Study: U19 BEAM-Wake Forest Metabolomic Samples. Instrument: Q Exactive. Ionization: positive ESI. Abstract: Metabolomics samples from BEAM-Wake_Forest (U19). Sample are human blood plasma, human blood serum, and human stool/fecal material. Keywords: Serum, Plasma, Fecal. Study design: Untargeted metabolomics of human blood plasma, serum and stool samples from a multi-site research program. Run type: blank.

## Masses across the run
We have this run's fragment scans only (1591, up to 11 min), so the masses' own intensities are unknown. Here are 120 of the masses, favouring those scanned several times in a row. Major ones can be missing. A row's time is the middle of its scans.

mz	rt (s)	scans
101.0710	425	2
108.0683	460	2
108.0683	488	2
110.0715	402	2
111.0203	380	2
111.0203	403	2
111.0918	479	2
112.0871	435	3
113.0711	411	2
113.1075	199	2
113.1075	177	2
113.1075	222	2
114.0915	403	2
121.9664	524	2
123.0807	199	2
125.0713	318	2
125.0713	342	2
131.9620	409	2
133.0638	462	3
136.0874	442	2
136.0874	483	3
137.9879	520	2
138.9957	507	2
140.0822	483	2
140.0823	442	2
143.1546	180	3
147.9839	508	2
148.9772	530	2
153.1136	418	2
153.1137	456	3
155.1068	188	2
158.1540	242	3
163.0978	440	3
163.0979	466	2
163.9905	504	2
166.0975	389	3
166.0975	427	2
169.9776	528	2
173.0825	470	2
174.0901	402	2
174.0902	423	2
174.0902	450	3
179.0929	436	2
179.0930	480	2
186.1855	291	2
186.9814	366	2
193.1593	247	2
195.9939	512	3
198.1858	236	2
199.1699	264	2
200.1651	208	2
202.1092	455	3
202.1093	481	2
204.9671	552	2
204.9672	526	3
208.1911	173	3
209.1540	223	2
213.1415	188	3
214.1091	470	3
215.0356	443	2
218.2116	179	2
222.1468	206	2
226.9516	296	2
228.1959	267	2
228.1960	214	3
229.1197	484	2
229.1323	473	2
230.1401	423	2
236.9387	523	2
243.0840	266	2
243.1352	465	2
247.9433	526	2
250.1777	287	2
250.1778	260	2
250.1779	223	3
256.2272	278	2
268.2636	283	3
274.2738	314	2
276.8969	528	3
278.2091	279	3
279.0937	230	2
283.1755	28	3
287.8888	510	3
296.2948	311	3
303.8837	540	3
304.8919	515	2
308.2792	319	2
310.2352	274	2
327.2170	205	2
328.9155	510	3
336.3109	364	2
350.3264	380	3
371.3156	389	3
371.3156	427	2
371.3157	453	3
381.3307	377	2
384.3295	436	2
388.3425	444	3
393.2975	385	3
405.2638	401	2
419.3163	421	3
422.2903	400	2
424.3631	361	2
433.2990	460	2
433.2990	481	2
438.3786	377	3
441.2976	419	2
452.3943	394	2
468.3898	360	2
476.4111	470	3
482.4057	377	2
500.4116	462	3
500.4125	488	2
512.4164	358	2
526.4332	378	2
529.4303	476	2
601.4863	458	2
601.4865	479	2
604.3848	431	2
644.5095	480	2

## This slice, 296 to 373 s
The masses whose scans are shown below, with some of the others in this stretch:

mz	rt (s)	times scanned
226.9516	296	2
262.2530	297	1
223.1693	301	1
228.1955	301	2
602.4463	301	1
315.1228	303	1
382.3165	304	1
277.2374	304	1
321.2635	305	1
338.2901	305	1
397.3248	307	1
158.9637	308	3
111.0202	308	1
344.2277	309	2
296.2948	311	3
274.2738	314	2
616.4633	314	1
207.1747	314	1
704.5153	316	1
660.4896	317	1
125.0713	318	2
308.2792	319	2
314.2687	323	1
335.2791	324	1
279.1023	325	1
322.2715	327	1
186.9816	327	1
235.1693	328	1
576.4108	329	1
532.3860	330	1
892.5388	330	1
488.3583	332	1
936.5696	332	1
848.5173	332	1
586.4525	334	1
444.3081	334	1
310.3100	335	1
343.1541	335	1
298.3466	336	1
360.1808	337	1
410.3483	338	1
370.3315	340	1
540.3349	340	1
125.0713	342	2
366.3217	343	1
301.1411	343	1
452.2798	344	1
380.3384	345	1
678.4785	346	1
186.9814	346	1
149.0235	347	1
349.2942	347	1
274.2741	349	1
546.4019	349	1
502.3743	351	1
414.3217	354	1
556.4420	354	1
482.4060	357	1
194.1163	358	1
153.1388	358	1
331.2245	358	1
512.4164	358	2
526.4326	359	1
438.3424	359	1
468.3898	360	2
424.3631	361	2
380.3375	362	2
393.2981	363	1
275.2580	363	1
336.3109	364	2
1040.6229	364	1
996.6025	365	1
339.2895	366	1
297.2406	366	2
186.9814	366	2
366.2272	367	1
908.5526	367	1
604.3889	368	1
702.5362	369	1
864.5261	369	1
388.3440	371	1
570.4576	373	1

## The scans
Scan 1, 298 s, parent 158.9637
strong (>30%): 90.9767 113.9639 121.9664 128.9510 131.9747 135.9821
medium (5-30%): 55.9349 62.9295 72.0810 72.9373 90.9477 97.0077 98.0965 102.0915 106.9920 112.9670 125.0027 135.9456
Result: Formula: undetermined. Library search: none.

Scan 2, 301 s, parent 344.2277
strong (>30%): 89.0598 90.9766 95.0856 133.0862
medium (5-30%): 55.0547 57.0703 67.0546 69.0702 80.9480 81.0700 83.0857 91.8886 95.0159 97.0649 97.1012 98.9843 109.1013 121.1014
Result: Best ion formula, uncertain: C14H34NO8+. (p = 0.69).
Fragment ions: 133.0862 = C6H13O3+; 121.1014 = C9H13+; 109.1013 = C8H13+; 97.1012 = C7H13+; 97.0649 = C6H9O+; 95.0856 = C7H11+; 89.0598 = C4H9O2+; 83.0857 = C6H11+; 81.0700 = C6H9+; 69.0702 = C5H9+; 67.0546 = C5H7+; 57.0703 = C4H9+; 55.0547 = C4H7+

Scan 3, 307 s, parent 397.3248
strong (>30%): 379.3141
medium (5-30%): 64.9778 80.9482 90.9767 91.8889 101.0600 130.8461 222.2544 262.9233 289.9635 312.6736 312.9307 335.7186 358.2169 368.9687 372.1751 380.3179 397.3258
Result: Mass differences fit H2O to 379.3141. By mass alone: 101.0600 C5H9O2+. Candidate ion formulas, none certain: C23H45N2OS+, score 0.09. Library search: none.

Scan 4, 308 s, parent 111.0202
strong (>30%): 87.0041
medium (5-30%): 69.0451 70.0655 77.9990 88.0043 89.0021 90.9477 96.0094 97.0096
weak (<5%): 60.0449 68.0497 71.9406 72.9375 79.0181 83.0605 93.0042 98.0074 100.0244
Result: Formula: undetermined. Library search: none.

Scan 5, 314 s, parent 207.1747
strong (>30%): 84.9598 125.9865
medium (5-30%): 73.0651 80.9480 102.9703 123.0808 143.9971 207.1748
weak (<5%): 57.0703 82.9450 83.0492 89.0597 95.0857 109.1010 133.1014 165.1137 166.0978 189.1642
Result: Best ion formula, uncertain: C14H23O+. Another ion of the same compound would help confirm this. Some main peaks are unassigned, so the spectrum may be mixed.

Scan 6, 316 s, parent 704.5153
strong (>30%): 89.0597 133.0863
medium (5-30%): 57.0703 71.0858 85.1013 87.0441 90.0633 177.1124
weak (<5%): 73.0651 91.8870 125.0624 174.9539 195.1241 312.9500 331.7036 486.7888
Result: [M+NH4]+ of C34H70O13; a weak lead is CCCCCCCCCCOCCOCCOCCOCCOCCOCCOCCOCCOCCOCCOCCOCCO or something close to it. (p = 0.57). Likely class: Organooxygen compounds.
Fragment ions: 177.1124 = C8H17O4+; 133.0863 = C6H13O3+; 89.0597 = C4H9O2+; 87.0441 = C4H7O2+; 85.1013 = C6H13+; 73.0651 = C4H9O+; 71.0858 = C5H11+; 57.0703 = C4H9+

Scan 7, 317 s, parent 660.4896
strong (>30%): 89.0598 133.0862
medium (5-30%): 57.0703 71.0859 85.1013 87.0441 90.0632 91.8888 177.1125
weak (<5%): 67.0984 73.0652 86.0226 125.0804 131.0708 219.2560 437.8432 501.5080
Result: [M+NH4]+ of C32H66O12; a weak lead is CCCCCCCCCCOCCOCCOCCOCCOCCOCCOCCOCCOCCOCCOCCO or something close to it. (p = 0.60). Likely class: Organooxygen compounds.
Fragment ions: 177.1125 = C8H17O4+; 133.0862 = C6H13O3+; 131.0708 = C6H11O3+; 89.0598 = C4H9O2+; 87.0441 = C4H7O2+; 85.1013 = C6H13+; 73.0652 = C4H9O+; 71.0859 = C5H11+; 57.0703 = C4H9+

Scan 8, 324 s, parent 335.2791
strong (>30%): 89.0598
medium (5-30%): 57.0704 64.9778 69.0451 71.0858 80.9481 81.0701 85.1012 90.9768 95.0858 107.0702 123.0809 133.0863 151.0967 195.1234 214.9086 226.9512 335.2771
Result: [M+H]+ of C18H38O5; a weak lead is 2-[2-[2-(2-decoxyethoxy)ethoxy]ethoxy]ethanol, CCCCCCCCCCOCCOCCOCCOCCO or something close to it. (p = 0.53). Likely class: Organooxygen compounds.
Fragment ions: 335.2771 = C18H39O5+ (precursor); 195.1234 = C8H19O5+; 151.0967 = C6H15O4+; 123.0809 = C8H11O+; 107.0702 = C4H11O3+; 95.0858 = C7H11+; 85.1012 = C6H13+; 81.0701 = C6H9+; 71.0858 = C5H11+; 57.0704 = C4H9+

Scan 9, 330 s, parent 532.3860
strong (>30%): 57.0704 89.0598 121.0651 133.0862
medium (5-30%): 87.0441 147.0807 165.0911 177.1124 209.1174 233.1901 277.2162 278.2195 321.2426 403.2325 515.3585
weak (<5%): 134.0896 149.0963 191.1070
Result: [M+NH4]+ of C28H50O8, probably CC(C)(C)CC(C)(C)c1ccc(OCCOCCOCCOCCOCCOCCOCCO)cc1. (p = 0.77). Likely class: Benzene and substituted derivatives.
Fragment ions: 515.3585 = C28H51O8+; 403.2325 = C20H35O8+ (*c1ccc(OCCOCCOCCOCCOCCOCCOCCO)cc1); 277.2162 = C18H29O2+ (*CCOCCOc1ccc(C(C)(C)CC(C)(C)C)cc1); 233.1901 = C16H25O+ (*CCOc1ccc(C(C)(C)CC(C)(C)C)cc1); 209.1174 = C12H17O3+; 191.1070 = C12H15O2+; 165.0911 = C10H13O2+; 149.0963 = C10H13O+; 147.0807 = C10H11O+; 121.0651 = C8H9O+; 87.0441 = C4H7O2+; 57.0704 = C4H9+ (*C(C)(C)C)
Possible structures for C28H50O8 [M+NH4]+ (probability): 0.77 CC(C)(C)CC(C)(C)c1ccc(OCCOCCOCCOCCOCCOCCOCCO)cc1; 0.23 none of these

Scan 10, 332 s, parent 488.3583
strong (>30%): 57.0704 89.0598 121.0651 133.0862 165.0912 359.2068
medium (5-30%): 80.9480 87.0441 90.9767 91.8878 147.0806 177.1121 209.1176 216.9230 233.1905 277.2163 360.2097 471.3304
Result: [M+NH4]+ of C26H46O7, probably CC(C)(C)CC(C)(C)c1ccc(OCCOCCOCCOCCOCCOCCO)cc1. (p = 0.76). Likely class: Benzene and substituted derivatives.
Fragment ions: 359.2068 = C18H31O7+ (*c1ccc(OCCOCCOCCOCCOCCOCCO)cc1); 233.1905 = C16H25O+ (*CCOc1ccc(C(C)(C)CC(C)(C)C)cc1); 209.1176 = C12H17O3+; 165.0912 = C10H13O2+; 147.0806 = C10H11O+; 121.0651 = C8H9O+; 87.0441 = C4H7O2+; 57.0704 = C4H9+ (*C(C)(C)C)
Possible structures for C26H46O7 [M+NH4]+ (probability): 0.76 CC(C)(C)CC(C)(C)c1ccc(OCCOCCOCCOCCOCCOCCO)cc1; 0.24 none of these

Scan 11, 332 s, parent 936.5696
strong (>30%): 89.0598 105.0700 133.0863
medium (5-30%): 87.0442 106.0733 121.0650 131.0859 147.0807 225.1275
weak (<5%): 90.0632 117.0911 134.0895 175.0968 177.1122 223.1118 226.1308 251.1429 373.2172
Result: Best ion formula, uncertain: C50H82NO15+. (p = 0.53).
Fragment ions: 225.1275 = C16H17O+; 177.1122 = C8H17O4+; 147.0807 = C10H11O+; 133.0863 = C6H13O3+; 131.0859 = C10H11+; 121.0650 = C8H9O+; 105.0700 = C8H9+; 89.0598 = C4H9O2+; 87.0442 = C4H7O2+

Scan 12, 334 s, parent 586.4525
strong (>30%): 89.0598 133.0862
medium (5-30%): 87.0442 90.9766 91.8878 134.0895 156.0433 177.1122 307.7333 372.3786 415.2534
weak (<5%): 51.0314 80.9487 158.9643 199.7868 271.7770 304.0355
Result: Ion C29H64NO10+, likely [M+NH4]+ of C29H60O10; structure open. (p = 0.92). Likely class: Organooxygen compounds. This scan alone may not settle the call.
Fragment ions: 415.2534 = C18H39O10+; 177.1122 = C8H17O4+; 133.0862 = C6H13O3+; 89.0598 = C4H9O2+; 87.0442 = C4H7O2+
Possible structures for C29H60O10 [M+NH4]+ (probability): 0.47 CCCCCCCCCCCOCCOCCOCCOCCOCCOCCOCCOCCOCCO; 0.53 none of these

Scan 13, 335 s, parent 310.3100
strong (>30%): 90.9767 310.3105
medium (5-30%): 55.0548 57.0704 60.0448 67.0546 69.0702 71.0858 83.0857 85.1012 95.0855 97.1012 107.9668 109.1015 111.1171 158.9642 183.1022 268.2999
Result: Ion C20H40NO+, likely [M+H]+ of C20H39NO; structure open. (p = 0.78).
Fragment ions: 310.3105 = C20H40NO+ (precursor); 268.2999 = C18H38N+; 111.1171 = C8H15+; 109.1015 = C8H13+; 97.1012 = C7H13+; 95.0855 = C7H11+; 85.1012 = C6H13+; 83.0857 = C6H11+; 71.0858 = C5H11+; 69.0702 = C5H9+; 67.0546 = C5H7+; 60.0448 = C2H6NO+; 57.0704 = C4H9+; 55.0548 = C4H7+

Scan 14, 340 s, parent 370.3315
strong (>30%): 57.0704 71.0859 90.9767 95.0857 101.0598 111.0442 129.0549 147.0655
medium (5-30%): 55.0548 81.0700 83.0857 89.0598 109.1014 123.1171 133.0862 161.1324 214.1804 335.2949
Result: Best ion formula, uncertain: C22H44NO3+. (p = 0.82).
Fragment ions: 335.2949 = C22H39O2+; 214.1804 = C12H24NO2+; 161.1324 = C12H17+; 129.0549 = C6H9O3+; 123.1171 = C9H15+; 111.0442 = C6H7O2+; 109.1014 = C8H13+; 101.0598 = C5H9O2+; 95.0857 = C7H11+; 83.0857 = C6H11+; 81.0700 = C6H9+; 71.0859 = C5H11+; 57.0704 = C4H9+; 55.0548 = C4H7+

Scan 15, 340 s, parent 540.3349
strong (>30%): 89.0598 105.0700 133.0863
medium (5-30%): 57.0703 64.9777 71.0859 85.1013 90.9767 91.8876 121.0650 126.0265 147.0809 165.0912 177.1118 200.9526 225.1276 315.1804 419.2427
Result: By mass alone: 133.0863 C6H13O3+, 121.0650 C8H9O+, 105.0700 C8H9+, 89.0598 C4H9O2+, 85.1013 C6H13+, 71.0859 C5H11+, 57.0703 C4H9+. Commonly read as 133.0863 (polyethylene glycol unit), 89.0598 (polyethylene glycol unit), though other structures fit. Candidate ion formulas, none certain: C29H50NO6S+, score 0.26. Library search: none.

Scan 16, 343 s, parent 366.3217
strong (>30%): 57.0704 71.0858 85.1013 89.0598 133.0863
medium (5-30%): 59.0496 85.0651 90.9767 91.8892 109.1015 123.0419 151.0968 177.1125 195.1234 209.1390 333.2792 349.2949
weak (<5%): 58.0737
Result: [M+NH4]+ of C19H40O5; a weak lead is 2-[2-[2-(2-undecoxyethoxy)ethoxy]ethoxy]ethanol, CCCCCCCCCCCOCCOCCOCCOCCO or something close to it. This scan alone may not settle the call. (p = 0.54).
Fragment ions: 349.2949 = C19H41O5+; 209.1390 = C9H21O5+; 195.1234 = C8H19O5+; 151.0968 = C6H15O4+; 109.1015 = C8H13+; 85.1013 = C6H13+; 85.0651 = C5H9O+; 71.0858 = C5H11+; 59.0496 = C3H7O+; 57.0704 = C4H9+

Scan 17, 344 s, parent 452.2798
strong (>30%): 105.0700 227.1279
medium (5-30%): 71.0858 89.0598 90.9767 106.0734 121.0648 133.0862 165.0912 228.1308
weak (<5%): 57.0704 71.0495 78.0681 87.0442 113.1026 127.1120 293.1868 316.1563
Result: By mass alone: 133.0862 C6H13O3+, 121.0648 C8H9O+, 105.0700 C8H9+, 89.0598 C4H9O2+, 71.0858 C5H11+. Commonly read as 133.0862 (polyethylene glycol unit), 89.0598 (polyethylene glycol unit), though other structures fit. Formula: undetermined. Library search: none.

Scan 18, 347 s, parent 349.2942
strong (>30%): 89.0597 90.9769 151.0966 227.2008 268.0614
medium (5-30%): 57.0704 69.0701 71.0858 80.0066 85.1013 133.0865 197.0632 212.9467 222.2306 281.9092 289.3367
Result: Appears at about the same time as scan 16, and the two masses fit one molecule, C19H40O5, as [M+NH4]+ there and [M+H]+ here. So this ion is probably C19H41O5+.
Fragment ions: 151.0966 = C6H15O4+; 85.1013 = C6H13+; 71.0858 = C5H11+; 69.0701 = C5H9+; 57.0704 = C4H9+
Possible structures for C19H40O5 [M+H]+ (probability): 0.46 2-[2-[2-(2-undecoxyethoxy)ethoxy]ethoxy]ethanol, CCCCCCCCCCCOCCOCCOCCOCCO; 0.03 2-[2-[2-[2-(2-methyldecoxy)ethoxy]ethoxy]ethoxy]ethanol, CCCCCCCCC(C)COCCOCCOCCOCCO; 0.51 none of these

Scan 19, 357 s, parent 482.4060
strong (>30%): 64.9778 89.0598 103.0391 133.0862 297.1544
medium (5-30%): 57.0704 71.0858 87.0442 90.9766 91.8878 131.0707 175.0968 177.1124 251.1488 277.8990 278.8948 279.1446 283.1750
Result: Best ion formula, uncertain: C25H56NO7+. (p = 0.56).
Fragment ions: 283.1750 = C12H27O7+; 251.1488 = C11H23O6+; 175.0968 = C8H15O4+; 131.0707 = C6H11O3+; 103.0391 = C4H7O3+; 87.0442 = C4H7O2+; 71.0858 = C5H11+; 57.0704 = C4H9+
Possible structures for C25H52O7 [M+NH4]+ (probability): 0.26 CCCCCCCCCCCCCOCCOCCOCCOCCOCCOCCO; 0.03 CCCCCCCCCCCC(C)OCCOCCOCCOCCOCCOCCO (in silico); 0.71 none of these

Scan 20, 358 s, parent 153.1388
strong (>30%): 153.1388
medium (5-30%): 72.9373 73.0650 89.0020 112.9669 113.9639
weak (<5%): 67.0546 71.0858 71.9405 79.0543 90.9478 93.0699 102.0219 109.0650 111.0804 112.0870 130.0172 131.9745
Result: Best ion formula, uncertain: C9H17N2+. Another ion of the same compound would help confirm this.

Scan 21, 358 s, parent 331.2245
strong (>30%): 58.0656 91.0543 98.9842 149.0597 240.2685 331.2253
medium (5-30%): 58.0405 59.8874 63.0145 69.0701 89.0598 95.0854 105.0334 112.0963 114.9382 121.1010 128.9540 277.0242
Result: Best ion formula, uncertain: C19H32NaO3+. Another ion of the same compound would help confirm this. (p = 0.80).
Fragment ions: 331.2253 = C19H32NaO3+ (precursor); 149.0597 = C9H9O2+; 121.1010 = C9H13+; 105.0334 = C7H5O+; 95.0854 = C7H11+; 91.0543 = C7H7+; 69.0701 = C5H9+

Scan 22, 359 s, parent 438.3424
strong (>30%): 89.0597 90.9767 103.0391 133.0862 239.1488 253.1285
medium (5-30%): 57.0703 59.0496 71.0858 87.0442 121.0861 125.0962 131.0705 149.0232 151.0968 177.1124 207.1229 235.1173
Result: Ion C22H48NO7+, likely [M+NH4]+ of C22H44O7; structure open. (p = 0.90). Likely class: Carboxylic acids and derivatives.
Fragment ions: 253.1285 = C10H21O7+; 239.1488 = C10H23O6+; 235.1173 = C10H19O6+; 207.1229 = C9H19O5+; 177.1124 = C8H17O4+; 151.0968 = C6H15O4+; 133.0862 = C6H13O3+; 131.0705 = C6H11O3+; 125.0962 = C8H13O+; 121.0861 = C5H13O3+; 103.0391 = C4H7O3+; 89.0597 = C4H9O2+; 87.0442 = C4H7O2+; 71.0858 = C5H11+; 59.0496 = C3H7O+; 57.0703 = C4H9+
Possible structures for C22H44O7 [M+NH4]+ (probability): 0.15 3,6,9,12,15-Pentaoxaheptacosanoicacid, CCCCCCCCCCCCOCCOCCOCCOCCOCC(=O)O; 0.04 CCCCCCCCCCCCOC(=O)COCCOCCOCCOCCO (in silico); 0.81 none of these

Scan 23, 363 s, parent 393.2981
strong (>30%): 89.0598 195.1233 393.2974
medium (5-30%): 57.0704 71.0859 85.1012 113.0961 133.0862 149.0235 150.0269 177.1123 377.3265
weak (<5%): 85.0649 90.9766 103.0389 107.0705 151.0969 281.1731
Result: By mass alone: 151.0969 C6H15O4+, 133.0862 C6H13O3+, 113.0961 C7H13O+, 107.0705 C4H11O3+, 103.0389 C4H7O3+, 89.0598 C4H9O2+, 85.1012 C6H13+, 85.0649 C5H9O+, 71.0859 C5H11+, 57.0704 C4H9+. Commonly read as 133.0862 (polyethylene glycol unit), 89.0598 (polyethylene glycol unit), though other structures fit. Formula: undetermined. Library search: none.

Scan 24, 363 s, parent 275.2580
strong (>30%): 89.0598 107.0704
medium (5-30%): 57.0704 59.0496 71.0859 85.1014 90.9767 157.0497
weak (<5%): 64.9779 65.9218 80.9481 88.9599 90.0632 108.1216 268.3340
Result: [M+H]+ of C16H34O3; a weak lead is 2-(2-dodecoxyethoxy)ethanol, CCCCCCCCCCCCOCCOCCO or something close to it. (p = 0.68). Likely class: Organooxygen compounds.
Fragment ions: 107.0704 = C4H11O3+; 85.1014 = C6H13+; 71.0859 = C5H11+; 59.0496 = C3H7O+; 57.0704 = C4H9+

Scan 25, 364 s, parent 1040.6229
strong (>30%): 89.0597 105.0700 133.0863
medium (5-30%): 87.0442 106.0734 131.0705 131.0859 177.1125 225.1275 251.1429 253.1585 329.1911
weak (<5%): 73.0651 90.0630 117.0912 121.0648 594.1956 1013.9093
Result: By mass alone: 133.0863 C6H13O3+, 131.0859 C10H11+, 131.0705 C6H11O3+, 105.0700 C8H9+, 89.0597 C4H9O2+, 87.0442 C4H7O2+. Commonly read as 133.0863 (polyethylene glycol unit), 89.0597 (polyethylene glycol unit), though other structures fit. Formula: undetermined. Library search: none.

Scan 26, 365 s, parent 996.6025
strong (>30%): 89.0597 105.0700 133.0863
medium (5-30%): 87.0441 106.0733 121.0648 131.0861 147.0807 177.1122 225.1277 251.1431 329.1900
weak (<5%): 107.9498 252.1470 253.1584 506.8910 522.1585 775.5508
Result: By mass alone: 133.0863 C6H13O3+, 131.0861 C10H11+, 121.0648 C8H9O+, 105.0700 C8H9+, 89.0597 C4H9O2+, 87.0441 C4H7O2+. Commonly read as 133.0863 (polyethylene glycol unit), 89.0597 (polyethylene glycol unit), though other structures fit. Formula: undetermined. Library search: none.

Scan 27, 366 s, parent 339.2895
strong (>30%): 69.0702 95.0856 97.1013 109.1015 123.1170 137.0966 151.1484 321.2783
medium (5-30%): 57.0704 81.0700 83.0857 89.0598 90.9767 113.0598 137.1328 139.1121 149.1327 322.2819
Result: Ion C21H39O3+, likely [M+H]+ of C21H38O3; structure open. (p = 0.74).
Fragment ions: 321.2783 = C21H37O2+; 151.1484 = C11H19+; 149.1327 = C11H17+; 139.1121 = C9H15O+; 137.1328 = C10H17+; 137.0966 = C9H13O+; 123.1170 = C9H15+; 113.0598 = C6H9O2+; 109.1015 = C8H13+; 97.1013 = C7H13+; 95.0856 = C7H11+; 83.0857 = C6H11+; 81.0700 = C6H9+; 69.0702 = C5H9+; 57.0704 = C4H9+

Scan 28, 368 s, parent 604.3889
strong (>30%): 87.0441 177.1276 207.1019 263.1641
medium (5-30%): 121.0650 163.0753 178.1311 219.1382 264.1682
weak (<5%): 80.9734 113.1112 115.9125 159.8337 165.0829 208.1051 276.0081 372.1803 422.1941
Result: By mass alone: 121.0650 C8H9O+, 87.0441 C4H7O2+. Formula: undetermined. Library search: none.

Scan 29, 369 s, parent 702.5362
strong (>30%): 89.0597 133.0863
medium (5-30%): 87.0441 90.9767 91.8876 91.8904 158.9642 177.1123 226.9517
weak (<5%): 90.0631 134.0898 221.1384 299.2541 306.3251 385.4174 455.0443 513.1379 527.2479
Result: Ion C35H76NO12+, likely [M+NH4]+ of C35H72O12; structure open. (p = 0.89). Likely class: Organooxygen compounds. This scan alone may not settle the call.
Fragment ions: 221.1384 = C10H21O5+; 177.1123 = C8H17O4+; 133.0863 = C6H13O3+; 89.0597 = C4H9O2+; 87.0441 = C4H7O2+
Possible structures for C35H72O12 [M+NH4]+ (probability): 0.29 CCCCCCCCCCCCCOCCOCCOCCOCCOCCOCCOCCOCCOCCOCCOCCO; 0.08 CC(C)CCCCCCCCCCOCCOCCOCCOCCOCCOCCOCCOCCOCCOCCOCCO; 0.63 none of these

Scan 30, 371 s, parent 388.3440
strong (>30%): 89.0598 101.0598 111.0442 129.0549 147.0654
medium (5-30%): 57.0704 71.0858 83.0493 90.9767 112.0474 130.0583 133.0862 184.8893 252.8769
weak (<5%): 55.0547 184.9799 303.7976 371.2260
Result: Ion C22H46NO4+, likely [M+NH4]+ of C22H42O4; structure open. (p = 0.72).
Fragment ions: 147.0654 = C6H11O4+; 129.0549 = C6H9O3+; 111.0442 = C6H7O2+; 101.0598 = C5H9O2+; 83.0493 = C5H7O+; 71.0858 = C5H11+; 57.0704 = C4H9+; 55.0547 = C4H7+
Possible structures for C22H42O4 [M+NH4]+ (probability): 0.22 Di(2-ethylhexyl) adipate, CCCCC(CC)COC(=O)CCCCC(=O)OCC(CC)CCCC; 0.04 6-hexadecan-7-yloxy-6-oxohexanoic acid, CCCCCCCCCC(CCCCCC)OC(=O)CCCCC(=O)O; 0.04 dioctan-2-yl hexanedioate, CCCCCCC(C)OC(=O)CCCCC(=O)OC(C)CCCCCC; 0.70 none of these

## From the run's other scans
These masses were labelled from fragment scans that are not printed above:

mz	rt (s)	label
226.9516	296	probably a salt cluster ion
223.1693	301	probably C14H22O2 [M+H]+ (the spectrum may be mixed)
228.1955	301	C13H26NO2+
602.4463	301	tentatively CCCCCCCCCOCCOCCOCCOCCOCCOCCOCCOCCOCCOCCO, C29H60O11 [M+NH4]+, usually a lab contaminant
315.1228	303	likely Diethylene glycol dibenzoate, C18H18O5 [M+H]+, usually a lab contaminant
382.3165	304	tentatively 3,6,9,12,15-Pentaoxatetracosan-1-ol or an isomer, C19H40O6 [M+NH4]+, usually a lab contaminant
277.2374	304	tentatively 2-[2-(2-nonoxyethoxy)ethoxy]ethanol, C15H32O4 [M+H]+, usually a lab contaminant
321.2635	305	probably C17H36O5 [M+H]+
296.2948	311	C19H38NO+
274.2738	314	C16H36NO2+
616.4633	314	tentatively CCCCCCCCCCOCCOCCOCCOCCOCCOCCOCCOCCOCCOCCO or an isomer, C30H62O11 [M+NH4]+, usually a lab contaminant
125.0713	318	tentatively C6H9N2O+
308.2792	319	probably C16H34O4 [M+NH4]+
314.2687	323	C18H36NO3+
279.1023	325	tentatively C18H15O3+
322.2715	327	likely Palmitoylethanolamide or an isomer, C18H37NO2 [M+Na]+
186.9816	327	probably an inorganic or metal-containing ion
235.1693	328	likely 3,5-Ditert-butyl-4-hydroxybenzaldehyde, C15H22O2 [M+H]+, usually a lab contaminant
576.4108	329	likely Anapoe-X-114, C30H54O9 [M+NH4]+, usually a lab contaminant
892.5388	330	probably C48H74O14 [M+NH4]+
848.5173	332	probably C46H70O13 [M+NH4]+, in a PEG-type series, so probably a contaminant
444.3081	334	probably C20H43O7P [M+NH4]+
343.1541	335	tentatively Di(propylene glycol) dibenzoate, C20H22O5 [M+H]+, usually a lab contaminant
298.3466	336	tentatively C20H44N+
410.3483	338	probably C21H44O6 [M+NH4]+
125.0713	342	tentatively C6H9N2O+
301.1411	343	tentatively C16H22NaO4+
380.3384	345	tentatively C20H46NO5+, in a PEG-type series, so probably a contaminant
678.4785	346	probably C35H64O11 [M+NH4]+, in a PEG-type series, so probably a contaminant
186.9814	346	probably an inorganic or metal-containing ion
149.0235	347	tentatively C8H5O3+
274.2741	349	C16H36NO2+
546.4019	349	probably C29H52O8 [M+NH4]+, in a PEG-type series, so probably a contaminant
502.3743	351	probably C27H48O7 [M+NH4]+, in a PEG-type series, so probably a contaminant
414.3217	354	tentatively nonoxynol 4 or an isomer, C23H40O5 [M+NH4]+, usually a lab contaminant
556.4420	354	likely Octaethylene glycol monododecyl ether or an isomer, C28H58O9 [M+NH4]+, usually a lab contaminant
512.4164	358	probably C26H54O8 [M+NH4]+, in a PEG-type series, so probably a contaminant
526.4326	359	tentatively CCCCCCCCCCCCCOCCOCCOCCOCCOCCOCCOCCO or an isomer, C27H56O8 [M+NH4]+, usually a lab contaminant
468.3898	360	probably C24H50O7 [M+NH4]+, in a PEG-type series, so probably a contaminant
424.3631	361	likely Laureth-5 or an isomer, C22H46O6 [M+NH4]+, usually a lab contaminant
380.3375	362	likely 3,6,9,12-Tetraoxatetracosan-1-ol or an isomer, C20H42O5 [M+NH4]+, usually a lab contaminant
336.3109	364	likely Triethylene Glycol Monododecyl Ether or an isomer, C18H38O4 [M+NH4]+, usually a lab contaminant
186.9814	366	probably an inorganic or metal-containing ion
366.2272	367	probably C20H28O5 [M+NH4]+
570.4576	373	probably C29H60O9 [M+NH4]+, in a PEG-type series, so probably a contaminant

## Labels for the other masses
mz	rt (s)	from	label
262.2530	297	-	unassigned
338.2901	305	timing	probably [M+NH4]+ of the molecule that gives 321.2635 (C17H36O5)
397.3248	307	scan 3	unassigned
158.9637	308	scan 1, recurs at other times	unassigned (perhaps background, or a peak's tail)
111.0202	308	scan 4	unassigned
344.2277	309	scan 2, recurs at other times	tentatively C14H34NO8+ (perhaps background, or a peak's tail)
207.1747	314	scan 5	tentatively C14H23O+ (the spectrum may be mixed)
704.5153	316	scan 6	tentatively CCCCCCCCCCOCCOCCOCCOCCOCCOCCOCCOCCOCCOCCOCCOCCO or an isomer, C34H70O13 [M+NH4]+, usually a lab contaminant
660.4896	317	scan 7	tentatively CCCCCCCCCCOCCOCCOCCOCCOCCOCCOCCOCCOCCOCCOCCO or an isomer, C32H66O12 [M+NH4]+, usually a lab contaminant
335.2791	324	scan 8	tentatively 2-[2-[2-(2-decoxyethoxy)ethoxy]ethoxy]ethanol or an isomer, C18H38O5 [M+H]+, usually a lab contaminant
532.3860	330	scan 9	likely CC(C)(C)CC(C)(C)c1ccc(OCCOCCOCCOCCOCCOCCOCCO)cc1, C28H50O8 [M+NH4]+, usually a lab contaminant
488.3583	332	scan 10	likely CC(C)(C)CC(C)(C)c1ccc(OCCOCCOCCOCCOCCOCCO)cc1, C26H46O7 [M+NH4]+, usually a lab contaminant
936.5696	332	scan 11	tentatively C50H82NO15+
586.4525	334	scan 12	probably C29H60O10 [M+NH4]+
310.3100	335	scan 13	probably C20H39NO [M+H]+
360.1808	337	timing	probably [M+NH4]+ of the molecule that gives 343.1541 (tentatively Di(propylene glycol) dibenzoate), usually a lab contaminant
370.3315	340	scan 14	tentatively C22H44NO3+
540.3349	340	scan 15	unassigned
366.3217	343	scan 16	tentatively 2-[2-[2-(2-undecoxyethoxy)ethoxy]ethoxy]ethanol or an isomer, C19H40O5 [M+NH4]+, usually a lab contaminant
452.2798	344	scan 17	unassigned
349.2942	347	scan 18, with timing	probably [M+H]+ of the molecule that gives 366.3217 (C19H40O5), usually a lab contaminant
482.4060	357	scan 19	tentatively C25H56NO7+, in a PEG-type series, so probably a contaminant
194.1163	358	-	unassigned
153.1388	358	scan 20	tentatively C9H17N2+
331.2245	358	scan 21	tentatively C19H32NaO3+
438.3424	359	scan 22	probably C22H44O7 [M+NH4]+
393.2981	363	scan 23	unassigned
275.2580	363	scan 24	tentatively 2-(2-dodecoxyethoxy)ethanol or an isomer, C16H34O3 [M+H]+, usually a lab contaminant
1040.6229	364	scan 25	unassigned
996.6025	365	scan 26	unassigned
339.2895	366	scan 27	probably C21H38O3 [M+H]+
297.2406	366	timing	probably [M+Na]+ of the molecule that gives 275.2580 (tentatively 2-(2-dodecoxyethoxy)ethanol or an isomer), usually a lab contaminant
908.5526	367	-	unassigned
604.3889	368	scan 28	unassigned
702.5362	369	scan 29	probably C35H72O12 [M+NH4]+
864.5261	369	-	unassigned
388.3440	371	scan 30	probably C22H42O4 [M+NH4]+

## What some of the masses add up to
- At 305 s, 2 masses probably come from one molecule, C17H36O5: 321.2635 [M+H]+ and 338.2901 [M+NH4]+.
- At 335 s, 2 masses probably come from one molecule, tentatively Di(propylene glycol) dibenzoate (C20H22O5), usually a lab contaminant: 343.1541 [M+H]+ and 360.1808 [M+NH4]+.
- At 343 s, 2 masses probably come from one molecule, tentatively 2-[2-[2-(2-undecoxyethoxy)ethoxy]ethoxy]ethanol or an isomer (C19H40O5), usually a lab contaminant: 366.3217 [M+NH4]+ and 349.2942 [M+H]+.
- At 363 s, 2 masses probably come from one molecule, tentatively 2-(2-dodecoxyethoxy)ethanol or an isomer (C16H34O3), usually a lab contaminant: 275.2580 [M+H]+ and 297.2406 [M+Na]+.